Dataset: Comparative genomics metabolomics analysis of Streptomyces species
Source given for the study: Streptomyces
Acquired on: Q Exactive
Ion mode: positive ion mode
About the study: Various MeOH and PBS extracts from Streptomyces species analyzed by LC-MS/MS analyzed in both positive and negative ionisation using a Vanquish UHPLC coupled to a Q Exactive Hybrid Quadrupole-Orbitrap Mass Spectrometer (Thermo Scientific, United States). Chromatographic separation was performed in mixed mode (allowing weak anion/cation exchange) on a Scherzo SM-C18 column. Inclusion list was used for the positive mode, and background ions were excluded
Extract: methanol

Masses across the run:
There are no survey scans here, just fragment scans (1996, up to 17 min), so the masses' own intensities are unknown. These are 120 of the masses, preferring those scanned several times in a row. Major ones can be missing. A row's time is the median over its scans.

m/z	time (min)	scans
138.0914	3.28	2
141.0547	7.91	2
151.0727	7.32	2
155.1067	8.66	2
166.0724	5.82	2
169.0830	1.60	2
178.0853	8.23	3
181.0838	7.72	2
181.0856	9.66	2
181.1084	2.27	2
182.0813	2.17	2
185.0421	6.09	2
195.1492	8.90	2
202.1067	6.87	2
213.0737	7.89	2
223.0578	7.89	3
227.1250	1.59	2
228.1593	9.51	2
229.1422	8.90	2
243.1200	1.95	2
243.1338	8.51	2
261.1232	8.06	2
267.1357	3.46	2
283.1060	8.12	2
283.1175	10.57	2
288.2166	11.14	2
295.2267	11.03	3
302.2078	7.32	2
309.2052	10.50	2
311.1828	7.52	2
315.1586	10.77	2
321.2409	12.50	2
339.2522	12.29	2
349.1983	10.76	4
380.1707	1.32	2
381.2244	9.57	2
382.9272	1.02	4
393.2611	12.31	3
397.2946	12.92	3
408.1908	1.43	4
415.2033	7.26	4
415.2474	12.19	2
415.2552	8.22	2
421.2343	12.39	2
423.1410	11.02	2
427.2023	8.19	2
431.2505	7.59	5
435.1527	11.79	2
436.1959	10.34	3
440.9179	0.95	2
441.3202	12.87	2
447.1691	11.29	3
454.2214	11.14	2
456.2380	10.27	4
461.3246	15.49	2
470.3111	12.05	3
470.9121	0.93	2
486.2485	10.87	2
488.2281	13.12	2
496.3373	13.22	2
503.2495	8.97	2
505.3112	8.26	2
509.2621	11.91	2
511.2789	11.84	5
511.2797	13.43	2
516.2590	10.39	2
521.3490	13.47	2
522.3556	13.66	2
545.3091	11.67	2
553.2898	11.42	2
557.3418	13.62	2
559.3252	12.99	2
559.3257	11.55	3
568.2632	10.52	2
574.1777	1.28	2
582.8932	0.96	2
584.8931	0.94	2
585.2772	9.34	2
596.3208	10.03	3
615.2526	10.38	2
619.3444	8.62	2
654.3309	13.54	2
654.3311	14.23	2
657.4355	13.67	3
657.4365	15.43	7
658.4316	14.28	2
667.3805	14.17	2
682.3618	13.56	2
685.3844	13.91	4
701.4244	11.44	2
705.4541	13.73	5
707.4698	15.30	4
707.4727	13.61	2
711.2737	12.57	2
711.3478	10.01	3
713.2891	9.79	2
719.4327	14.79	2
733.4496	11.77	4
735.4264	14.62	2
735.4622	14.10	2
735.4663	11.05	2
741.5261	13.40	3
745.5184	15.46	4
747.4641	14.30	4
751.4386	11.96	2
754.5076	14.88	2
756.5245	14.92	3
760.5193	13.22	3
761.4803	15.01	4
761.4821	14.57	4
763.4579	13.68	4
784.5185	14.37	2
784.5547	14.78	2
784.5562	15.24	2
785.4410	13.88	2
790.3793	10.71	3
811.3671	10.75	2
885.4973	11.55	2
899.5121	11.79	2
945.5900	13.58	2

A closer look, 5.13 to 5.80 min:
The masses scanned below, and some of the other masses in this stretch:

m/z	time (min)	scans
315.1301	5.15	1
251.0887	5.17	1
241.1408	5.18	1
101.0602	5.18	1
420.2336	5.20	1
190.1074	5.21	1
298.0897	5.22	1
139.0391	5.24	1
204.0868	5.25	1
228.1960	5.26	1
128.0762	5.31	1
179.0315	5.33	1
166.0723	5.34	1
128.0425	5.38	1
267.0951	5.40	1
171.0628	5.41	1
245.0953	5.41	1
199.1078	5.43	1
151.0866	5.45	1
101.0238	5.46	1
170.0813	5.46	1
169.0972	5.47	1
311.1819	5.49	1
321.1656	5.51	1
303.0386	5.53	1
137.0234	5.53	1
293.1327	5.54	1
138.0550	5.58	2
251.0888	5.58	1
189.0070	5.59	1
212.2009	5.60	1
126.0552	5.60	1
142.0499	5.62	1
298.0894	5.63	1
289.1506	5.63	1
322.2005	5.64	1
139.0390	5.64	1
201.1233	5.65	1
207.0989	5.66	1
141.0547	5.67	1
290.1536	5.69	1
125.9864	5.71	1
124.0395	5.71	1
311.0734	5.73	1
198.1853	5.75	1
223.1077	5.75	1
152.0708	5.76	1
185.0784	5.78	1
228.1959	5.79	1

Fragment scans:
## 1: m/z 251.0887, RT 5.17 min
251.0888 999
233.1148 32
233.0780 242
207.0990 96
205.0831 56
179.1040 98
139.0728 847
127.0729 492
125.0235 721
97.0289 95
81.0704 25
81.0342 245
Tentative composition C9H11N6O3+.
Annotated peaks:
  81.0342 C5H5O+
  97.0289 C5H5O2+
  179.1040 C7H11N6+
  205.0831 C8H9N6O+
  207.0990 C8H11N6O+
  233.0780 C9H9N6O2+
  251.0888 C9H11N6O3+ precursor

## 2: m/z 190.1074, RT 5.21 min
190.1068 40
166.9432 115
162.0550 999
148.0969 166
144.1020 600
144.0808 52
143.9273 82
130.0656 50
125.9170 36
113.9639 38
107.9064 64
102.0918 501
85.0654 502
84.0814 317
The ion is C8H16NO4+. Class: Carboxylic acids and derivatives.
Annotated peaks:
  84.0814 C5H10N+
  85.0654 C5H9O+
  102.0918 C5H12NO+
  144.1020 C7H14NO2+
  148.0969 C6H14NO3+
  190.1068 C8H16NO4+ precursor

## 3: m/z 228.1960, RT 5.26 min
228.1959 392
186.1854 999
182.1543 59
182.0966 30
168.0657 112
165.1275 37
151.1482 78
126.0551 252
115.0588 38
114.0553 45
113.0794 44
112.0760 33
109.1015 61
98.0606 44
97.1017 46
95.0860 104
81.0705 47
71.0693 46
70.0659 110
Likely formula C13H25NO2 ([M+H]+, ion C13H26NO2+).
Annotated peaks:
  70.0659 C4H8N+
  81.0705 C6H9+
  95.0860 C7H11+
  97.1017 C7H13+
  98.0606 C5H8NO+
  109.1015 C8H13+
  114.0553 C5H8NO2+
  151.1482 C11H19+
  182.1543 C11H20NO+
  186.1854 C11H24NO+
  228.1959 C13H26NO2+ precursor
Candidates for C13H25NO2 [M+H]+, with the chance of each:
  N-(9-methyl-8-oxodecyl)acetamide, CC(=O)NCCCCCCCC(=O)C(C)C 0.14
  N-(10-oxoundecyl)acetamide, CC(=O)CCCCCCCCCNC(C)=O 0.13
  CCCC(O)CC1CCCC(CC(C)=O)N1 0.12
  N-(8-oxoundecyl)acetamide, CCCC(=O)CCCCCCCNC(C)=O 0.04
  something else 0.57

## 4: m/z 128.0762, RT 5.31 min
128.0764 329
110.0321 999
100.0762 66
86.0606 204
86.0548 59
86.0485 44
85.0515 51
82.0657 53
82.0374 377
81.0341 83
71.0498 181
No confident match or formula.

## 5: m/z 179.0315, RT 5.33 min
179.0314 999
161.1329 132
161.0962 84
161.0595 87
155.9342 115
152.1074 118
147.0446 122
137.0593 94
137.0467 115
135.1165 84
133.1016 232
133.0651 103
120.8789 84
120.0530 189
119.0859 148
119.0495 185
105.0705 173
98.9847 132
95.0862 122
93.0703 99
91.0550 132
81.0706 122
The ion is C7H8NaO4+. Another ion of the same compound would help confirm this.

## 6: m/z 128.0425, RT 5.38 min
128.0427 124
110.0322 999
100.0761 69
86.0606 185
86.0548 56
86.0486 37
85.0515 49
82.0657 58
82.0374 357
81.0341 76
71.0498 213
The ion is C6H7O3+. The selected precursor is its M+1 isotope peak.

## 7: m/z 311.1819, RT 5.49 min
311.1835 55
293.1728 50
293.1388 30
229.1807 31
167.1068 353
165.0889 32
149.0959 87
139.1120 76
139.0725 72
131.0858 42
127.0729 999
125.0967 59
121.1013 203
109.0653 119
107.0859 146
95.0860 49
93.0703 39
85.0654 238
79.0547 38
Low-mass fragments fit 139.1120 C9H15O+, 125.0967 C8H13O+, 121.1013 C9H13+, 109.0653 C7H9O+, 107.0859 C8H11+, 85.0654 C5H9O+.

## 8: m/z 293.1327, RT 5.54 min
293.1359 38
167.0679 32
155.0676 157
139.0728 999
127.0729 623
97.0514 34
Tentative composition C14H18N3O4+. The selected precursor is its M+1 isotope peak.

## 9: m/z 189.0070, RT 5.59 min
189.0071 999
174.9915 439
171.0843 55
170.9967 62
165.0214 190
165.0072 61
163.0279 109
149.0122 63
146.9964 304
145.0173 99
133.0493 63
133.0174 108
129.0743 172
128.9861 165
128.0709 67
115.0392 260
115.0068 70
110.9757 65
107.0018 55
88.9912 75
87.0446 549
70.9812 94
Reads as calcium adduct ion (CaC6H8NO2Na+).

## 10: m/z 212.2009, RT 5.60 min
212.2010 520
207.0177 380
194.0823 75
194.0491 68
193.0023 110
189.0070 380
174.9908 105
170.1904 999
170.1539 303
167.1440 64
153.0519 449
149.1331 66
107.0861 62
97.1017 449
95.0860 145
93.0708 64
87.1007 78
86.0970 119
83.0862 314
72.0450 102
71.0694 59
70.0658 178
Likely formula C13H25NO ([M+H]+, ion C13H26NO+).
Annotated peaks:
  70.0658 C4H8N+
  72.0450 C3H6NO+
  83.0862 C6H11+
  86.0970 C5H12N+
  93.0708 C7H9+
  95.0860 C7H11+
  97.1017 C7H13+
  107.0861 C8H11+
  149.1331 C11H17+
  167.1440 C11H19O+
  170.1539 C10H20NO+
  170.1904 C11H24N+
  212.2010 C13H26NO+ precursor

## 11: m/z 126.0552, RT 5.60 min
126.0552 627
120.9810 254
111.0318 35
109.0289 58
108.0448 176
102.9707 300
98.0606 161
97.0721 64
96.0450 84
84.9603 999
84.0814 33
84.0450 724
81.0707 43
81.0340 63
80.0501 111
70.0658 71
The ion is C6H8NO2+. Possibly formed in the source.

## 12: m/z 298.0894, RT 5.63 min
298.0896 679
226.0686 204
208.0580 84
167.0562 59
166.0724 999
The ion is C11H17NNaO7+. Another ion of the same compound would help confirm this.

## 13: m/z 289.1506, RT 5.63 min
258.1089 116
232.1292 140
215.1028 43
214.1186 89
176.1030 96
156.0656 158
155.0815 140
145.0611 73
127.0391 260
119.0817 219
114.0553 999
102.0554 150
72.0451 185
Likely formula C11H20N4O5 ([M+H]+, ion C11H21N4O5+).
Annotated peaks:
  72.0451 C3H6NO+
  102.0554 C4H8NO2+
  114.0553 C5H8NO2+
  119.0817 C4H11N2O2+
  127.0391 C6H7O3+
  145.0611 C5H9N2O3+
  155.0815 C7H11N2O2+
  156.0656 C7H10NO3+
  176.1030 C6H14N3O3+
  214.1186 C9H16N3O3+
  215.1028 C9H15N2O4+
  232.1292 C9H18N3O4+
  258.1089 C10H16N3O5+

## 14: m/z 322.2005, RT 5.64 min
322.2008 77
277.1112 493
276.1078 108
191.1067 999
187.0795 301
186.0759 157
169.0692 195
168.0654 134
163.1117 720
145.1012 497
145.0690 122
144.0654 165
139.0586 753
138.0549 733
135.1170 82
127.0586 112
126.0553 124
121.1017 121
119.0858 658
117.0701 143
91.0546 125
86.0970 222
Tentatively CFA-L-isoleucine, CCC1C=C(C(=O)NC(C(=O)O)C(C)CC)C2CCC(=O)C2C1 or a related isomer (C18H27NO4, [M+H]+). Class: Carboxylic acids and derivatives.
Annotated peaks:
  86.0970 C5H12N+
  91.0546 C7H7+
  117.0701 C9H9+
  119.0858 C9H11+
  121.1017 C9H13+
  126.0553 C6H8NO2+
  135.1170 C10H15+
  138.0549 C7H8NO2+
  144.0654 C6H10NO3+
  145.1012 C11H13+
  163.1117 C11H15O+
  168.0654 C8H10NO3+
  186.0759 C8H12NO4+
  191.1067 C12H15O2+
  322.2008 C18H28NO4+ precursor

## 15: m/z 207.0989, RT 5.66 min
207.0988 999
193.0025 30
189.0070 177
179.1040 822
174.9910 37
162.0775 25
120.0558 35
Tentative composition C8H11N6O+.
Annotated peaks:
  120.0558 C6H6N3+
  179.1040 C7H11N6+
  207.0988 C8H11N6O+ precursor
Candidates for C8H12N6O2 [M+H-H2O]+, with the chance of each:
  Nc1nc(N)nc(N2CCCC2C(=O)O)n1 (in silico) 0.12
  something else 0.88

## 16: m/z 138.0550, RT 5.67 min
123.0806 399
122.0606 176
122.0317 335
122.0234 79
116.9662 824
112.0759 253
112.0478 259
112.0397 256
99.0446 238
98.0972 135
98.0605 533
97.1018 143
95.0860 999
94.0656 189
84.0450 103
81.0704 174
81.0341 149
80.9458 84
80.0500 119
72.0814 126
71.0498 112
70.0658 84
Tentative composition C7H8NO2+. Much of the strong signal is not assigned to this ion.

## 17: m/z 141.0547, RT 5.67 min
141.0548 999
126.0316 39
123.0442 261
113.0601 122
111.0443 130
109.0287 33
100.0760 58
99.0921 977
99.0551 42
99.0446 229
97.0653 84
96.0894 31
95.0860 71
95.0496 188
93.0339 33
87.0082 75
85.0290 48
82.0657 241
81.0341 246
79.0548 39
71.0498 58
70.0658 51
The ion is C7H9O3+.

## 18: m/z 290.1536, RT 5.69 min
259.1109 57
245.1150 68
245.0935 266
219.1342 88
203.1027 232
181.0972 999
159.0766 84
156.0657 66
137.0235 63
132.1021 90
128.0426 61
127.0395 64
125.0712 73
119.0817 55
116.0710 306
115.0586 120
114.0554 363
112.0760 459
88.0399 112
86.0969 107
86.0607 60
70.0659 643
Tentative composition C11H21N4O5+. The selected precursor is its M+1 isotope peak.

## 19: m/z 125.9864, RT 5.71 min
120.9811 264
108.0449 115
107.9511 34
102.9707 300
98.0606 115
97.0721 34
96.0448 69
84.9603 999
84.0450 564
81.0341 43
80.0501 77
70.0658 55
Reads as calcium adduct ion (CaC3H4NO2+).

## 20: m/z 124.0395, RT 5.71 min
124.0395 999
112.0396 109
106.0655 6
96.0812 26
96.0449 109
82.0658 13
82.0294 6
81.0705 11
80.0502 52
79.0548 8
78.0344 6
Likely formula C6H5NO2 ([M+H]+, ion C6H6NO2+).
Annotated peaks:
  78.0344 C5H4N+
  80.0502 C5H6N+
  82.0294 C4H4NO+
  96.0449 C5H6NO+
  124.0395 C6H6NO2+ precursor

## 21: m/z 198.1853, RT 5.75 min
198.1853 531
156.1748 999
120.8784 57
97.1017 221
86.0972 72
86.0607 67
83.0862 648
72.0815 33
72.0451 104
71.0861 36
Likely formula C12H23NO ([M+H]+, ion C12H24NO+).
Annotated peaks:
  72.0451 C3H6NO+
  83.0862 C6H11+
  86.0607 C4H8NO+
  86.0972 C5H12N+
  97.1017 C7H13+
  156.1748 C10H22N+
  198.1853 C12H24NO+ precursor

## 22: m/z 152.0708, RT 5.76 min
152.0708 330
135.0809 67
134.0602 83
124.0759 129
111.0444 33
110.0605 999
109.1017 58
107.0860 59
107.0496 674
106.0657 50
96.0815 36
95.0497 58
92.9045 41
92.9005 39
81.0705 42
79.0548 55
Tentative composition C8H10NO2+. A better scan would help confirm this.
Annotated peaks:
  79.0548 C6H7+
  81.0705 C6H9+
  95.0497 C6H7O+
  106.0657 C7H8N+
  107.0496 C7H7O+
  110.0605 C6H8NO+
  124.0759 C7H10NO+
  134.0602 C8H8NO+
  152.0708 C8H10NO2+ precursor

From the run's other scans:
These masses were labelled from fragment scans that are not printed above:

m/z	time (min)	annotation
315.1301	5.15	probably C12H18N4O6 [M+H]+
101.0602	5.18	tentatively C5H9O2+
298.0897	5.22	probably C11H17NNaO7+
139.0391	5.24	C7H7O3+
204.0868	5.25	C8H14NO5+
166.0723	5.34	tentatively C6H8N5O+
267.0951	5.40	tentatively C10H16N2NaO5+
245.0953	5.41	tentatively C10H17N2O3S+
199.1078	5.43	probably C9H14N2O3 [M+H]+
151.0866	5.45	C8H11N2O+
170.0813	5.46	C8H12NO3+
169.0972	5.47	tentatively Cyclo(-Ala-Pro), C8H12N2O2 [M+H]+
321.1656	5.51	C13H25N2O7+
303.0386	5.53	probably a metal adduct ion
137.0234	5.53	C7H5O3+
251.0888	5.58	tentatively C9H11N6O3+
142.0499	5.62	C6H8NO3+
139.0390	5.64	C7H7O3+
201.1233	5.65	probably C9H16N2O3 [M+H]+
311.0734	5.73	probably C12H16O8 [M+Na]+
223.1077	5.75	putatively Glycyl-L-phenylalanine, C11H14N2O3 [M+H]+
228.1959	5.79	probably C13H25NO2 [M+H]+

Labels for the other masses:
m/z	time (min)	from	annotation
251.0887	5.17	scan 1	tentatively C9H11N6O3+
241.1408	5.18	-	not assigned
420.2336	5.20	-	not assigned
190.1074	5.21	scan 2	C8H16NO4+
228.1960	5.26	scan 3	probably C13H25NO2 [M+H]+
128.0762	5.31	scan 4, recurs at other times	not assigned (perhaps background, or a peak's tail)
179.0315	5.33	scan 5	probably C7H8NaO4+
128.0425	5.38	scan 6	perhaps an isotope peak of C6H7O3+
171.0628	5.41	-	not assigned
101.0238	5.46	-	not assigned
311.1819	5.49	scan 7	not assigned
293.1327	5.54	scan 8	perhaps an isotope peak of C14H18N3O4+
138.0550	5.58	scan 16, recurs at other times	tentatively C7H8NO2+ (the spectrum may be mixed) (perhaps background, or a peak's tail)
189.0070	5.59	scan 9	probably a calcium adduct ion
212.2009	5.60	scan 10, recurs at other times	probably C13H25NO [M+H]+ (perhaps background, or a peak's tail)
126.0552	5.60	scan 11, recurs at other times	probably C6H8NO2+ (perhaps background, or a peak's tail)
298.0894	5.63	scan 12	probably C11H17NNaO7+
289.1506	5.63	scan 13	probably C11H20N4O5 [M+H]+
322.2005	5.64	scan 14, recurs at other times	tentatively CFA-L-isoleucine or an isomer, C18H27NO4 [M+H]+ (perhaps background, or a peak's tail)
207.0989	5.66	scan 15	tentatively C8H11N6O+
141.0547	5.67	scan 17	probably C7H9O3+
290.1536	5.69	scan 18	perhaps an isotope peak of C11H21N4O5+
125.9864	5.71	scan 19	probably a calcium adduct ion
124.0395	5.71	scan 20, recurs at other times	probably C6H5NO2 [M+H]+ (perhaps background, or a peak's tail)
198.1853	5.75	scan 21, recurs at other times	probably C12H23NO [M+H]+ (perhaps background, or a peak's tail)
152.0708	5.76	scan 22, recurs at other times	tentatively C8H10NO2+ (perhaps background, or a peak's tail)
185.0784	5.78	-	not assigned